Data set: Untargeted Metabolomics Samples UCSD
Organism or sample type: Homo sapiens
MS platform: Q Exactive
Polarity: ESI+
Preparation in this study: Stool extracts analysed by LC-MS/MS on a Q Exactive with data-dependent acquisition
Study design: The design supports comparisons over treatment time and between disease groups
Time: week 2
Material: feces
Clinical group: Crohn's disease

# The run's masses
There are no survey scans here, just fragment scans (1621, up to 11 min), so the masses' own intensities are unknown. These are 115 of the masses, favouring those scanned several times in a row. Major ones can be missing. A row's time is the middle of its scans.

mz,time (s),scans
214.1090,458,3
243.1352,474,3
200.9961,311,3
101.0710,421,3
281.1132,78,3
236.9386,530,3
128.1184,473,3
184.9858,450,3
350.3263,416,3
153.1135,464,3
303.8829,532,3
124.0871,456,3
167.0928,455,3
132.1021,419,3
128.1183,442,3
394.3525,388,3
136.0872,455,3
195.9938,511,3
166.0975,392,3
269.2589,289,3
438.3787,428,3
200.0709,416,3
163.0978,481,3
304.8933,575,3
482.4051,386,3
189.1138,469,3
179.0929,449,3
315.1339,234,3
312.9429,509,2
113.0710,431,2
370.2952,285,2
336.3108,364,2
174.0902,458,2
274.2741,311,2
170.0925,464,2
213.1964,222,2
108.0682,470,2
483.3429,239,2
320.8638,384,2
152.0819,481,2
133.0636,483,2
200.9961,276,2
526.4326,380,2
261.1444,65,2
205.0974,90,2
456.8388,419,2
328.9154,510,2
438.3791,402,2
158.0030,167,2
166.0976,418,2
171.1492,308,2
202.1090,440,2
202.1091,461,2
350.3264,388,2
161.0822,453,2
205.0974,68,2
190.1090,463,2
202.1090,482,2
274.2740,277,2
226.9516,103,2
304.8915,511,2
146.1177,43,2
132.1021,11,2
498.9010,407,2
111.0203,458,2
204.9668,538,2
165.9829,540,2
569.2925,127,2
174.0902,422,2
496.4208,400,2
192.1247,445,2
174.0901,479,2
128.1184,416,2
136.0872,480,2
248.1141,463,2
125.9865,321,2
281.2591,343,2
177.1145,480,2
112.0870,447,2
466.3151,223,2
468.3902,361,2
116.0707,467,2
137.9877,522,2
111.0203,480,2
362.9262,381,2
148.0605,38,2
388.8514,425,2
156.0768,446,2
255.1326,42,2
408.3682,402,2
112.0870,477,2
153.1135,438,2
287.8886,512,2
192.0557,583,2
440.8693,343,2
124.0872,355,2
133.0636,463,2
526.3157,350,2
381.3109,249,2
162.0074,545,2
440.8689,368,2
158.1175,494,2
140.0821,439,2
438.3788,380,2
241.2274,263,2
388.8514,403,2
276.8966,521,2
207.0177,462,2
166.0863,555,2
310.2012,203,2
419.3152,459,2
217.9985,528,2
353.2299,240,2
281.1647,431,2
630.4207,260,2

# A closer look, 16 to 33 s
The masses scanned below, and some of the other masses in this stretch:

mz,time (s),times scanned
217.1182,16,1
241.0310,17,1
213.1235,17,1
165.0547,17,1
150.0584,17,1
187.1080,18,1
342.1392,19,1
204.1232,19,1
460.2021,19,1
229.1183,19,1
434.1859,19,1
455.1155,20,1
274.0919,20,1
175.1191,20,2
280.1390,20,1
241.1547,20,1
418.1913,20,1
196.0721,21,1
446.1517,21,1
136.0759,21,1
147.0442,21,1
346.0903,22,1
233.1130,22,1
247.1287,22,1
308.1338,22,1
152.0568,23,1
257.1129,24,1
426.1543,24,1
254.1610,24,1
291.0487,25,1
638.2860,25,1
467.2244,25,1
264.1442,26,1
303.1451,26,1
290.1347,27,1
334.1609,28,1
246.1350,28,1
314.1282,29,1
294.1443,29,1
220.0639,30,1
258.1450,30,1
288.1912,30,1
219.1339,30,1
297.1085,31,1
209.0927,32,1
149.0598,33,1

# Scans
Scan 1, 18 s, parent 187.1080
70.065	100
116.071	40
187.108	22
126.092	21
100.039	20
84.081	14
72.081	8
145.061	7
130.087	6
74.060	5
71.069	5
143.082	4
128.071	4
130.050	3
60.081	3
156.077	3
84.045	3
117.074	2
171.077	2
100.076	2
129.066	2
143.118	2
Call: Composition C8H15N2O3+; not identified further. (p = 1.00). Class: Carboxylic acids and derivatives. May be an in-source fragment.
Peak formulas, by exact mass: 70.065 C4H8N+; 72.081 C4H10N+; 74.060 C3H8NO+; 84.081 C5H10N+; 100.039 C4H6NO2+ (loss of C4H9NO); 116.071 C5H10NO2+ (loss of C3H5NO); 126.092 C7H12NO+ (loss of CH3NO2); 130.087 C6H12NO2+ (loss of C2H3NO); 145.061 C5H9N2O3+ (loss of C3H6); 187.108 C8H15N2O3+ precursor

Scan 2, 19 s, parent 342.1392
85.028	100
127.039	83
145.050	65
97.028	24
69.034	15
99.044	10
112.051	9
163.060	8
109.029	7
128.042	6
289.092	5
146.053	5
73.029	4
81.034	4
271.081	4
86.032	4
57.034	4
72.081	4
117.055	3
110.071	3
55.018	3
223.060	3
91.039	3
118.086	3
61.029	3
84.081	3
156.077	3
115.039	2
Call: C12H24NO10+; most likely C12H20O10 as [M+NH4]+. No structure assigned. (p = 0.97).
Peak formulas, by exact mass: 69.034 C4H5O+; 73.029 C3H5O2+; 81.034 C5H5O+; 85.028 C4H5O2+; 97.028 C5H5O2+; 99.044 C5H7O2+; 109.029 C6H5O2+; 127.039 C6H7O3+; 145.050 C6H9O4+; 163.060 C6H11O5+; 271.081 C12H15O7+; 289.092 C12H17O8+ (loss of 2 H2O + NH3)
Candidates for C12H20O10 [M+NH4]+, with the chance of each: bis-fructose 2',1:2,1'-dianhydride, OCC1OC2(COC3(CO2)OC(CO)C(O)C3O)C(O)C1O 11%; OCC1OC(O)C(O)C(O)C1OC1OC2COC(C2O)C1O 10%; OCC1OC2OCC3(OCC(O)C(O)C3O)OC2C(O)C1O 10%; OCC1OC2OC3C(OC(CO)C(O)C3O)OC2C(O)C1O 10%; OCC1OC2OCC3(OC(CO)C(O)C3O)OC2C(O)C1O 9%; something else 50%

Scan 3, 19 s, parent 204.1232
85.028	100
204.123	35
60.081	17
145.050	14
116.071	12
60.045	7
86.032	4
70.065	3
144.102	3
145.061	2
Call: [M]+ of Acetylcarnitine (C9H18NO4); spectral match. CC(=O)OC(CC(=O)O)C[N+](C)(C)C.
Peak formulas, by exact mass: 60.081 C3H10N+ protonated trimethylamine; 85.028 C4H5O2+ acylcarnitine marker; 144.102 C7H14NO2+ (loss of C2H4O2); 145.050 C6H9O4+ (piece *CC(CC(=O)O)OC(C)=O); 204.123 C9H18NO4+ precursor

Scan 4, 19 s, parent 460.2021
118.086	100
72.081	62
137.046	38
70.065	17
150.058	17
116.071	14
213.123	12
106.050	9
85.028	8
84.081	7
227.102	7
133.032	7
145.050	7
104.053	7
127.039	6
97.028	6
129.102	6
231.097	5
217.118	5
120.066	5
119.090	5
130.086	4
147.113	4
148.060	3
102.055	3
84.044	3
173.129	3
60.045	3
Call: Best ion formula, uncertain: C18H30N5O9+. This scan alone may not settle the call. (p = 0.55).
Peak formulas, by exact mass: 70.065 C4H8N+; 72.081 C4H10N+; 84.081 C5H10N+; 85.028 C4H5O2+; 97.028 C5H5O2+; 106.050 C3H8NO3+; 116.071 C5H10NO2+; 118.086 C5H12NO2+; 120.066 C4H10NO3+; 127.039 C6H7O3+; 129.102 C6H13N2O+; 130.086 C6H12NO2+; 137.046 C5H5N4O+; 145.050 C6H9O4+; 213.123 C10H17N2O3+; 217.118 C9H17N2O4+; 227.102 C10H15N2O4+; 231.097 C9H15N2O5+

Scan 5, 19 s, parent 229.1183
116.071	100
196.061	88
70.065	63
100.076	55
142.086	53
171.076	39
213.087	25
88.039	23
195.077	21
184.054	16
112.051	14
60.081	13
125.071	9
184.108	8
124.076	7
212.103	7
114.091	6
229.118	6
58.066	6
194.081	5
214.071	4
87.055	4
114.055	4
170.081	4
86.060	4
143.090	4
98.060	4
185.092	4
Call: C10H17N2O4+; most likely C10H16N2O4 as [M+H]+. No structure assigned. (p = 0.95). Class: Carboxylic acids and derivatives.
Peak formulas, by exact mass: 58.066 C3H8N+; 60.081 C3H10N+; 70.065 C4H8N+; 87.055 C3H7N2O+; 88.039 C3H6NO2+; 100.076 C5H10NO+; 114.091 C6H12NO+; 116.071 C5H10NO2+; 124.076 C7H10NO+; 125.071 C6H9N2O+; 142.086 C7H12NO2+ (loss of C3H5NO2); 171.076 C7H11N2O3+ (loss of C3H6O); 194.081 C10H12NO3+ (loss of H2O + NH3); 195.077 C9H11N2O3+; 213.087 C9H13N2O4+ (loss of CH4); 229.118 C10H17N2O4+ precursor
Candidates for C10H16N2O4 [M+H]+, with the chance of each: CC(=O)CC(N)C(=O)N1CCCC1C(=O)O (in silico) 13%; Hydroxyprolyl-Proline, O=C(O)C1CCCN1C(=O)C1CC(O)CN1 11%; something else 76%

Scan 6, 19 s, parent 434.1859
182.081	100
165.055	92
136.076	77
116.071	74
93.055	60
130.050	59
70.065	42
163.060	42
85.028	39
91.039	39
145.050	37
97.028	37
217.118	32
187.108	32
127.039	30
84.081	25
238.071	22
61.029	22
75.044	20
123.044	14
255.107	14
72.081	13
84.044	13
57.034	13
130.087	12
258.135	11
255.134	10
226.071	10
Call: Best ion formula, uncertain: C15H32NO13+. (p = 0.88). Class: Glycerolipids. This scan alone may not settle the call.
Peak formulas, by exact mass: 57.034 C3H5O+; 61.029 C2H5O2+; 75.044 C3H7O2+; 85.028 C4H5O2+; 91.039 C3H7O3+; 93.055 C3H9O3+; 97.028 C5H5O2+; 123.044 C7H7O2+; 127.039 C6H7O3+; 145.050 C6H9O4+; 163.060 C6H11O5+; 165.055 C9H9O3+; 182.081 C9H12NO3+; 226.071 C10H12NO5+; 238.071 C11H12NO5+; 255.107 C9H19O8+; 258.135 C12H20NO5+

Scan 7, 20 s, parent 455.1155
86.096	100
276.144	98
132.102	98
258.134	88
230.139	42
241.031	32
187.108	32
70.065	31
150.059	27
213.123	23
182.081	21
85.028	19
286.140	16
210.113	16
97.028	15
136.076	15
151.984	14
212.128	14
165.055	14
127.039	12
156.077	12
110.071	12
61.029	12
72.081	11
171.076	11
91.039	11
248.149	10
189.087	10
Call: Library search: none. Ranked ion formulas (unconfirmed): C16H27N2O9S2+ 0.83. Assuming C16H27N2O9S2+: fragments: 276.144 C12H22NO6+, 258.134 C12H20NO5+, 248.149 C11H22NO5+, 230.139 C11H20NO4+, 213.123 C10H17N2O3+, 212.128 C11H18NO3+, 210.113 C11H16NO3+, 189.087 C7H13N2O4+, 187.108 C8H15N2O3+, 182.081 C9H12NO3+, 171.076 C7H11N2O3+, 165.055 C9H9O3+, 150.059 C5H12NO2S+, 136.076 C8H10NO+, 132.102 C6H14NO2+, 127.039 C6H7O3+, 97.028 C5H5O2+, 91.039 C3H7O3+, 86.096 C5H12N+, 85.028 C4H5O2+, 72.081 C4H10N+, 70.065 C4H8N+, 61.029 C2H5O2+.

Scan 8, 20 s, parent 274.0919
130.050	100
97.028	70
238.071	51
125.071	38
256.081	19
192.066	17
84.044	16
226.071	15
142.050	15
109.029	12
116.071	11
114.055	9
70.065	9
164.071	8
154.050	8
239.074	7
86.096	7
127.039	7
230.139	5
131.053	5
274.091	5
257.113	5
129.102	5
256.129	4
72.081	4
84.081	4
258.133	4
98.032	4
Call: Composition C11H16NO7+; not identified further. (p = 0.99).
Peak formulas, by exact mass: 70.065 C4H8N+; 72.081 C4H10N+; 84.044 C4H6NO+; 84.081 C5H10N+; 86.096 C5H12N+; 97.028 C5H5O2+; 109.029 C6H5O2+; 114.055 C5H8NO2+; 116.071 C5H10NO2+; 127.039 C6H7O3+; 130.050 C5H8NO3+; 142.050 C6H8NO3+; 154.050 C7H8NO3+; 164.071 C9H10NO2+; 192.066 C10H10NO3+; 226.071 C10H12NO5+ (loss of CH4O2); 238.071 C11H12NO5+ (loss of 2 H2O); 256.081 C11H14NO6+ (loss of H2O); 274.091 C11H16NO7+ precursor
Candidates for C11H17NO8 [M+H-H2O]+, with the chance of each: N-Fructosyl pyroglutamate, O=C(O)C1CCC(=O)N1CC1(O)OC(CO)C(O)C1O 12%; O=C(O)C1CCC(=O)N1CC1(O)OCC(O)C(O)C1O 7%; O=C(CN1C(=O)CCC1C(=O)O)C(O)C(O)C(O)CO 4%; something else 77%

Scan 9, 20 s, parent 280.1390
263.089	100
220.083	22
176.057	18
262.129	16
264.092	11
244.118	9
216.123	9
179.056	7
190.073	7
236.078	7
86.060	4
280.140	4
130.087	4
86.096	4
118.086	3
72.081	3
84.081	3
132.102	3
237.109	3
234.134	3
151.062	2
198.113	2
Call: Best ion formula, uncertain: C11H22NO7+. Some main peaks are unassigned, so the spectrum may be mixed.

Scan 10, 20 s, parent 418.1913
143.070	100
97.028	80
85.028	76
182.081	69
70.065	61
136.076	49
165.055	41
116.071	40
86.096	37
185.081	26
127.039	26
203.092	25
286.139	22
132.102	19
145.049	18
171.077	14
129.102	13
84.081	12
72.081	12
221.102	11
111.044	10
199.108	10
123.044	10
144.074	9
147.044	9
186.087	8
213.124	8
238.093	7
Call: Composition C15H32NO12+; not identified further. (p = 0.99).
Peak formulas, by exact mass: 85.028 C4H5O2+; 97.028 C5H5O2+; 111.044 C6H7O2+; 123.044 C7H7O2+; 127.039 C6H7O3+; 143.070 C7H11O3+; 145.049 C6H9O4+; 147.044 C9H7O2+; 165.055 C9H9O3+; 182.081 C9H12NO3+; 185.081 C9H13O4+; 203.092 C9H15O5+; 221.102 C9H17O6+; 238.093 C8H16NO7+

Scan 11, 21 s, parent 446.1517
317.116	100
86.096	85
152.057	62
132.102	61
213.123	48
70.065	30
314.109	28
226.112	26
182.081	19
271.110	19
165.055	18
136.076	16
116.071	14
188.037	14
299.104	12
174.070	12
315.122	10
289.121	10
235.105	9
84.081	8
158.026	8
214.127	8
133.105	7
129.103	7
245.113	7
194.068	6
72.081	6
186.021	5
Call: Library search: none. Formula: undetermined. Neutral losses: C5H8O4 to 314.109. Small ions: 136.076 C8H10NO+, 132.102 C6H14NO2+, 129.103 C6H13N2O+, 116.071 C5H10NO2+, 86.096 C5H12N+, 84.081 C5H10N+, 72.081 C4H10N+, 70.065 C4H8N+. Commonly read as 136.076 (tyrosine immonium), 86.096 (leucine or isoleucine immonium), 70.065 (proline immonium), though other structures fit.

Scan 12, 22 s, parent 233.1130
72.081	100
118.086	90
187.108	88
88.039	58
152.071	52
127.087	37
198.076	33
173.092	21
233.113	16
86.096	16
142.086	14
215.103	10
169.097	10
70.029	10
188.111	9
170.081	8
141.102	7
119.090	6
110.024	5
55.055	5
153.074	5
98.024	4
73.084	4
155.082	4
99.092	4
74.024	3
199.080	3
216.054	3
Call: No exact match. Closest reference: aspartylleucine, CC(C)CC(NC(=O)C(N)CC(=O)O)C(=O)O ([M+H]+ 247.1288), shifted by -14.0157 (-CH2). (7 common, 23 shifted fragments) Ion C9H17N2O5+, neutral C9H16N2O5. Likely change: one CH2 fewer (demethylated form or lower homolog). The link is tentative.
Peak formulas, by exact mass: 55.055 C4H7+; 70.029 C3H4NO+; 72.081 C4H10N+; 74.024 C2H4NO2+; 86.096 C5H12N+; 88.039 C3H6NO2+; 98.024 C4H4NO2+; 99.092 C5H11N2+; 110.024 C5H4NO2+; 118.086 C5H12NO2+; 127.087 C6H11N2O+; 141.102 C7H13N2O+ (loss of C2H4O4); 142.086 C7H12NO2+ (loss of C2H5NO3); 152.071 C8H10NO2+; 155.082 C7H11N2O2+ (loss of C2H6O3); 169.097 C8H13N2O2+ (loss of CH2O2 + H2O); 170.081 C8H12NO3+ (loss of CH5NO2); 173.092 C7H13N2O3+ (loss of C2H4O2); 187.108 C8H15N2O3+ (loss of CH2O2); 198.076 C9H12NO4+ (loss of H2O + NH3); 215.103 C9H15N2O4+ (loss of H2O); 233.113 C9H17N2O5+ precursor

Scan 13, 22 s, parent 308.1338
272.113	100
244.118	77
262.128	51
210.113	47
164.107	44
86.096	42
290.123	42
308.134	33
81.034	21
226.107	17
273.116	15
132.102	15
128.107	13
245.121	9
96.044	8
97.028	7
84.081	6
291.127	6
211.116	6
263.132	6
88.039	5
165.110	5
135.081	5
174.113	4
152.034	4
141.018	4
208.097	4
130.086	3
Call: C12H22NO8+; most likely C12H21NO8 as [M+H]+. No structure assigned. (p = 0.98).
Peak formulas, by exact mass: 81.034 C5H5O+; 84.081 C5H10N+; 86.096 C5H12N+; 88.039 C3H6NO2+; 96.044 C5H6NO+; 97.028 C5H5O2+; 128.107 C7H14NO+; 132.102 C6H14NO2+; 135.081 C9H11O+; 152.034 C7H6NO3+; 164.107 C10H14NO+; 174.113 C8H16NO3+; 210.113 C11H16NO3+; 226.107 C11H16NO4+; 244.118 C11H18NO5+ (loss of CH2O2 + H2O); 262.128 C11H20NO6+ (loss of CH2O2); 272.113 C12H18NO6+ (loss of 2 H2O); 290.123 C12H20NO7+ (loss of H2O); 308.134 C12H22NO8+ precursor
Candidates for C12H21NO8 [M+H]+, with the chance of each: CC(C)CC(NC(=O)C1OC(O)C(O)C(O)C1O)C(=O)O (in silico) 14%; CCC(C)C(NC(=O)C1OC(O)C(O)C(O)C1O)C(=O)O (in silico) 3%; something else 83%

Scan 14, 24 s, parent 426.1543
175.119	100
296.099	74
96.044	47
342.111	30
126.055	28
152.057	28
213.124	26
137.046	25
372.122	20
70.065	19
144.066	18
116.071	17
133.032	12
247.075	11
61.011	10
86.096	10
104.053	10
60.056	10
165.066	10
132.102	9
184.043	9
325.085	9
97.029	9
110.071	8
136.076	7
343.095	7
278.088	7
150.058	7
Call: C15H28N3O9S+; most likely C15H27N3O9S as [M+H]+. No structure assigned. This scan alone may not settle the call. (p = 0.88).
Peak formulas, by exact mass: 61.011 C2H5S+; 70.065 C4H8N+; 86.096 C5H12N+; 96.044 C5H6NO+; 97.029 C5H5O2+; 104.053 C4H10NS+; 110.071 C5H8N3+; 116.071 C5H10NO2+; 126.055 C6H8NO2+; 132.102 C6H14NO2+; 133.032 C5H9O2S+; 136.076 C8H10NO+; 144.066 C6H10NO3+; 150.058 C5H12NO2S+; 165.066 C8H9N2O2+; 184.043 C8H10NO2S+; 213.124 C10H17N2O3+; 247.075 C9H15N2O4S+; 278.088 C10H16NO8+; 296.099 C10H18NO9+; 325.085 C14H17N2O5S+; 342.111 C14H20N3O5S+; 343.095 C14H19N2O6S+; 372.122 C15H22N3O6S+ (loss of 3 H2O)

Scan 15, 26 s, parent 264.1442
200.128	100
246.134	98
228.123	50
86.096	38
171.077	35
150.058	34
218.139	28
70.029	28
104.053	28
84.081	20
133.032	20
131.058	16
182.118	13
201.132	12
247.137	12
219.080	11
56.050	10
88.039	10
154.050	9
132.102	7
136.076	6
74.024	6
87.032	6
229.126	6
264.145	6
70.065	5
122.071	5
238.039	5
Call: C11H22NO6+; most likely C11H21NO6 as [M+H]+. No structure assigned. (p = 0.97). Class: Carboxylic acids and derivatives.
Peak formulas, by exact mass: 56.050 C3H6N+; 70.029 C3H4NO+; 70.065 C4H8N+; 74.024 C2H4NO2+; 84.081 C5H10N+; 86.096 C5H12N+; 88.039 C3H6NO2+; 132.102 C6H14NO2+; 136.076 C8H10NO+; 182.118 C10H16NO2+; 200.128 C10H18NO3+ (loss of CH2O2 + H2O); 218.139 C10H20NO4+ (loss of CH2O2); 228.123 C11H18NO4+ (loss of 2 H2O); 246.134 C11H20NO5+ (loss of H2O); 264.145 C11H22NO6+ precursor
Candidates for C11H21NO6 [M+H]+, with the chance of each: CC(C)CC(NCC(=O)C(O)C(O)CO)C(=O)O 14%; something else 86%

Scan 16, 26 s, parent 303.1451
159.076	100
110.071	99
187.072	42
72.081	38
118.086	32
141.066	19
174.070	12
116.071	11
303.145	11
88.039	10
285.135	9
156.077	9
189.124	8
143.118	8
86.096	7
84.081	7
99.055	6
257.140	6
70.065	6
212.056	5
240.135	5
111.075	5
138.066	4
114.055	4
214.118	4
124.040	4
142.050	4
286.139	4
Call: C15H19N4O3+; most likely C15H18N4O3 as [M+H]+. No structure assigned. (p = 0.96).
Peak formulas, by exact mass: 70.065 C4H8N+; 72.081 C4H10N+; 84.081 C5H10N+; 86.096 C5H12N+; 88.039 C3H6NO2+; 99.055 C4H7N2O+; 110.071 C5H8N3+; 114.055 C5H8NO2+; 116.071 C5H10NO2+; 118.086 C5H12NO2+; 124.040 C6H6NO2+; 138.066 C6H8N3O+; 141.066 C6H9N2O2+; 143.118 C7H15N2O+; 156.077 C6H10N3O2+; 159.076 C6H11N2O3+; 214.118 C9H16N3O3+ (loss of C6H3N); 257.140 C14H17N4O+ (loss of CH2O2); 285.135 C15H17N4O2+ (loss of H2O); 303.145 C15H19N4O3+ precursor
Candidates for C15H18N4O3 [M+H]+, with the chance of each: Histidinyl-Phenylalanine, NC(Cc1cnc[nH]1)C(=O)NC(Cc1ccccc1)C(=O)O 23%; something else 77%

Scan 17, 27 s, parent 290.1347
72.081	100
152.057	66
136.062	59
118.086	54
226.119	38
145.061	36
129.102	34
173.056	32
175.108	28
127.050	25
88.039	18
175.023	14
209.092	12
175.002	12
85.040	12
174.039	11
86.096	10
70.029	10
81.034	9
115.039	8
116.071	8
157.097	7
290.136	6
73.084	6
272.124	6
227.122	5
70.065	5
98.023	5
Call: C11H20N3O6+; most likely C11H19N3O6 as [M+H]+. No structure assigned. (p = 0.96).
Peak formulas, by exact mass: 70.029 C3H4NO+; 70.065 C4H8N+; 72.081 C4H10N+; 81.034 C5H5O+; 85.040 C3H5N2O+; 86.096 C5H12N+; 88.039 C3H6NO2+; 98.023 C4H4NO2+; 115.039 C5H7O3+; 116.071 C5H10NO2+; 118.086 C5H12NO2+; 127.050 C5H7N2O2+; 129.102 C6H13N2O+; 145.061 C5H9N2O3+; 157.097 C7H13N2O2+; 173.056 C6H9N2O4+; 175.023 C4H5N3O5+•; 175.108 C7H15N2O3+; 209.092 C10H13N2O3+; 226.119 C10H16N3O3+ (loss of CH2O2 + H2O); 272.124 C11H18N3O5+ (loss of H2O); 290.136 C11H20N3O6+ precursor
Candidates for C11H19N3O6 [M+H]+, with the chance of each: Asp-Gly-Val, CC(C)C(NC(=O)CNC(=O)C(N)CC(=O)O)C(=O)O 49%; something else 51%

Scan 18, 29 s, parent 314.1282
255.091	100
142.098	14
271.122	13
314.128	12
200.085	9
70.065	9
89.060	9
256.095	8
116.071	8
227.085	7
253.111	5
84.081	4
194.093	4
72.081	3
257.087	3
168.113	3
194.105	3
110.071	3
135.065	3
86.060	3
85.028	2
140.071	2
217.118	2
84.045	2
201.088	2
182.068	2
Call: Best ion formula, uncertain: C12H20N5O3S+. (p = 0.53).
Peak formulas, by exact mass: 70.065 C4H8N+; 84.081 C5H10N+; 116.071 C5H10NO2+; 142.098 C6H12N3O+; 194.093 C9H12N3O2+; 200.085 C8H14N3OS+; 227.085 C10H15N2O2S+ (loss of C2H5N3O); 253.111 C11H17N4OS+ (loss of CH3NO2); 255.091 C10H15N4O2S+ (loss of C2H5NO); 271.122 C11H19N4O2S+ (loss of HNCO); 314.128 C12H20N5O3S+ precursor

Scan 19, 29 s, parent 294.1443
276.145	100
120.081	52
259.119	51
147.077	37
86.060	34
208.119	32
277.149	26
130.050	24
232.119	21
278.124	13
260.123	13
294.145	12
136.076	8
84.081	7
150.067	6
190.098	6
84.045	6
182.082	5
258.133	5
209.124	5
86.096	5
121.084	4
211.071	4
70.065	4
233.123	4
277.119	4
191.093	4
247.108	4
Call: Composition C14H20N3O4+; not identified further. This scan alone may not settle the call.

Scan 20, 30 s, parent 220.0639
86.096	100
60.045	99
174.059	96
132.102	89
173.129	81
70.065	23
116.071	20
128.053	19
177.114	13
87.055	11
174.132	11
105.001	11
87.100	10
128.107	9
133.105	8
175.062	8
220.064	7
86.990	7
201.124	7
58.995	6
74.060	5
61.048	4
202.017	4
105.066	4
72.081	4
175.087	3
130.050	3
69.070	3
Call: C8H14NO4S+; most likely C8H13NO4S as [M+H]+. No structure assigned. (p = 0.76). Class: Carboxylic acids and derivatives.
Peak formulas, by exact mass: 58.995 C2H3S+; 60.045 C2H6NO+; 70.065 C4H8N+; 74.060 C3H8NO+; 86.096 C5H12N+; 86.990 C3H3OS+; 105.001 C3H5O2S+; 116.071 C5H10NO2+; 128.053 C6H10NS+ (loss of C2H4O4); 128.107 C7H14NO+ (loss of CO3S); 132.102 C6H14NO2+ (loss of C2O2S); 174.059 C7H12NO2S+ (loss of CH2O2); 220.064 C8H14NO4S+ precursor

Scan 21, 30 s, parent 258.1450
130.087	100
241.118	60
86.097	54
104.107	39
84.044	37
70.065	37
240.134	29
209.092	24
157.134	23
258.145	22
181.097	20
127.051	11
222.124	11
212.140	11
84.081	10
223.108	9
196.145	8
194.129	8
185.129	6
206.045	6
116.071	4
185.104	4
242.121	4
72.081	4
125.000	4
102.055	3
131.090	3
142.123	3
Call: C11H20N3O4+; most likely C11H19N3O4 as [M+H]+. No structure assigned. (p = 0.91).
Peak formulas, by exact mass: 70.065 C4H8N+; 84.044 C4H6NO+; 84.081 C5H10N+; 86.097 C5H12N+; 104.107 C5H14NO+; 116.071 C5H10NO2+; 127.051 C5H7N2O2+; 130.087 C6H12NO2+; 157.134 C8H17N2O+; 181.097 C9H13N2O2+ (loss of C2H7NO2); 185.129 C9H17N2O2+ (loss of C2H3NO2); 194.129 C10H16N3O+ (loss of CH2O2 + H2O); 196.145 C10H18N3O+ (loss of CH2O3); 209.092 C10H13N2O3+; 212.140 C10H18N3O2+ (loss of CH2O2); 222.124 C11H16N3O2+ (loss of 2 H2O); 223.108 C11H15N2O3+ (loss of H2O + NH3); 240.134 C11H18N3O3+ (loss of H2O); 241.118 C11H17N2O4+ (loss of NH3); 258.145 C11H20N3O4+ precursor
Candidates for C11H19N3O4 [M+H]+, with the chance of each: NC(=O)CCC(N)C(=O)N1CCCCC1C(=O)O 24%; something else 76%

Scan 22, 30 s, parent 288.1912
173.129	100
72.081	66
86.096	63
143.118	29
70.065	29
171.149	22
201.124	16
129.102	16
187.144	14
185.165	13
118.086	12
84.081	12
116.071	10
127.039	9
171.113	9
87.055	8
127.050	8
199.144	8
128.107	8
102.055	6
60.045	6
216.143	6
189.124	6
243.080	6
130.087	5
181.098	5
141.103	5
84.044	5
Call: C13H26N3O4+; most likely C13H25N3O4 as [M+H]+. No structure assigned. This scan alone may not settle the call. (p = 0.89).
Peak formulas, by exact mass: 60.045 C2H6NO+; 70.065 C4H8N+; 72.081 C4H10N+; 84.044 C4H6NO+; 84.081 C5H10N+; 86.096 C5H12N+; 87.055 C3H7N2O+; 102.055 C4H8NO2+; 116.071 C5H10NO2+; 118.086 C5H12NO2+; 127.039 C6H7O3+; 127.050 C5H7N2O2+; 128.107 C7H14NO+; 129.102 C6H13N2O+; 130.087 C6H12NO2+; 141.103 C7H13N2O+; 143.118 C7H15N2O+; 171.113 C8H15N2O2+; 171.149 C9H19N2O+; 173.129 C8H17N2O2+; 185.165 C10H21N2O+; 187.144 C9H19N2O2+; 189.124 C8H17N2O3+ (loss of C5H9NO); 199.144 C10H19N2O2+ (loss of C3H7NO2); 201.124 C9H17N2O3+ (loss of C4H9NO)

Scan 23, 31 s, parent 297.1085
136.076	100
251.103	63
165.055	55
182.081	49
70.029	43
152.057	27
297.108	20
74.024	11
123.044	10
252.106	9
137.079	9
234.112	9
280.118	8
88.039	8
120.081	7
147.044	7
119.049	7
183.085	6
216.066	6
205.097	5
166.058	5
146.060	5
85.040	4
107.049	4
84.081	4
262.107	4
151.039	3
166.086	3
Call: [M+H]+ of C13H16N2O6; best candidate, uncertain: NC(CC(=O)NC(Cc1ccc(O)cc1)C(=O)O)C(=O)O. (p = 0.61).
Peak formulas, by exact mass: 70.029 C3H4NO+; 74.024 C2H4NO2+; 84.081 C5H10N+; 85.040 C3H5N2O+; 88.039 C3H6NO2+; 107.049 C7H7O+; 119.049 C8H7O+; 120.081 C8H10N+; 123.044 C7H7O2+; 136.076 C8H10NO+; 146.060 C9H8NO+; 147.044 C9H7O2+; 165.055 C9H9O3+; 182.081 C9H12NO3+; 205.097 C11H13N2O2+ (loss of C2H4O4); 216.066 C12H10NO3+; 251.103 C12H15N2O4+ (loss of CH2O2); 297.108 C13H17N2O6+ precursor
Candidates for C13H16N2O6 [M+H]+, with the chance of each: NC(CC(=O)NC(Cc1ccc(O)cc1)C(=O)O)C(=O)O 61%; Aspartyltyrosine, NC(CC(=O)O)C(=O)NC(Cc1ccc(O)cc1)C(=O)O 9%; something else 30%

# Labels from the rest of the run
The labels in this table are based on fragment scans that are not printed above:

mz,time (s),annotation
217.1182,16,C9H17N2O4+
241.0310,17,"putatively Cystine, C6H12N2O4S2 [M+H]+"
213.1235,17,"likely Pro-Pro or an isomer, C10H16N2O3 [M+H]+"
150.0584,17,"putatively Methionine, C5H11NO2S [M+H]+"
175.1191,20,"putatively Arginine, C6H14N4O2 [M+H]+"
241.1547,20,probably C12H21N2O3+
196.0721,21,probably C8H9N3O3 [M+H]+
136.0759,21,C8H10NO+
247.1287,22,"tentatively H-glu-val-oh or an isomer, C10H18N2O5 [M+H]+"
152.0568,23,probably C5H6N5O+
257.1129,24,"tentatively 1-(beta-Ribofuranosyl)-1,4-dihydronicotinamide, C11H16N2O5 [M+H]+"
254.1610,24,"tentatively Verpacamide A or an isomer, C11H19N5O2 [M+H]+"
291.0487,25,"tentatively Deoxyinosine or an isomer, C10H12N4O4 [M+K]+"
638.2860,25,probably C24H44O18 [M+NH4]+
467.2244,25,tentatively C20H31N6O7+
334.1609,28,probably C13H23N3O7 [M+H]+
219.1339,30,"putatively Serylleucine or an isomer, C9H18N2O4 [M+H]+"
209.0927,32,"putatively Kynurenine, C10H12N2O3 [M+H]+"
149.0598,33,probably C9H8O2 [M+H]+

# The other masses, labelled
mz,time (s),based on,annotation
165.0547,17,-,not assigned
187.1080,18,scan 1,C8H15N2O3+
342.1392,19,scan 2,probably C12H20O10 [M+NH4]+
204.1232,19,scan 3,"putatively Acetylcarnitine, C9H18NO4 [M]+"
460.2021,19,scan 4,tentatively C18H30N5O9+
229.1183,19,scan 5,probably C10H16N2O4 [M+H]+
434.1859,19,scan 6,tentatively C15H32NO13+
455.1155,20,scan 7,not assigned
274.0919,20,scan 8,C11H16NO7+
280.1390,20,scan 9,tentatively C11H22NO7+ (the spectrum may be mixed)
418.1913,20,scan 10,C15H32NO12+
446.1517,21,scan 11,not assigned
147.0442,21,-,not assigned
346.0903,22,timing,probably [M+K]+ of the molecule that gives 308.1338 (C12H21NO8)
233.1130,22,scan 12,probably C9H16N2O5 [M+H]+
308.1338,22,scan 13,probably C12H21NO8 [M+H]+
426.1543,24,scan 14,probably C15H27N3O9S [M+H]+
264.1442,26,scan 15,probably C11H21NO6 [M+H]+
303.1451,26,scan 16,probably C15H18N4O3 [M+H]+
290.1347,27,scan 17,probably C11H19N3O6 [M+H]+
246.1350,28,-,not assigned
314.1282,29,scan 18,tentatively C12H20N5O3S+
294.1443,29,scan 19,probably C14H20N3O4+
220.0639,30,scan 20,probably C8H13NO4S [M+H]+
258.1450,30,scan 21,probably C11H19N3O4 [M+H]+
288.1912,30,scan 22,probably C13H25N3O4 [M+H]+
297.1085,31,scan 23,"tentatively NC(CC(=O)NC(Cc1ccc(O)cc1)C(=O)O)C(=O)O, C13H16N2O6 [M+H]+"

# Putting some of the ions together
- At 22 s, 2 masses probably come from one molecule, C12H21NO8: 308.1338 [M+H]+ and 346.0903 [M+K]+.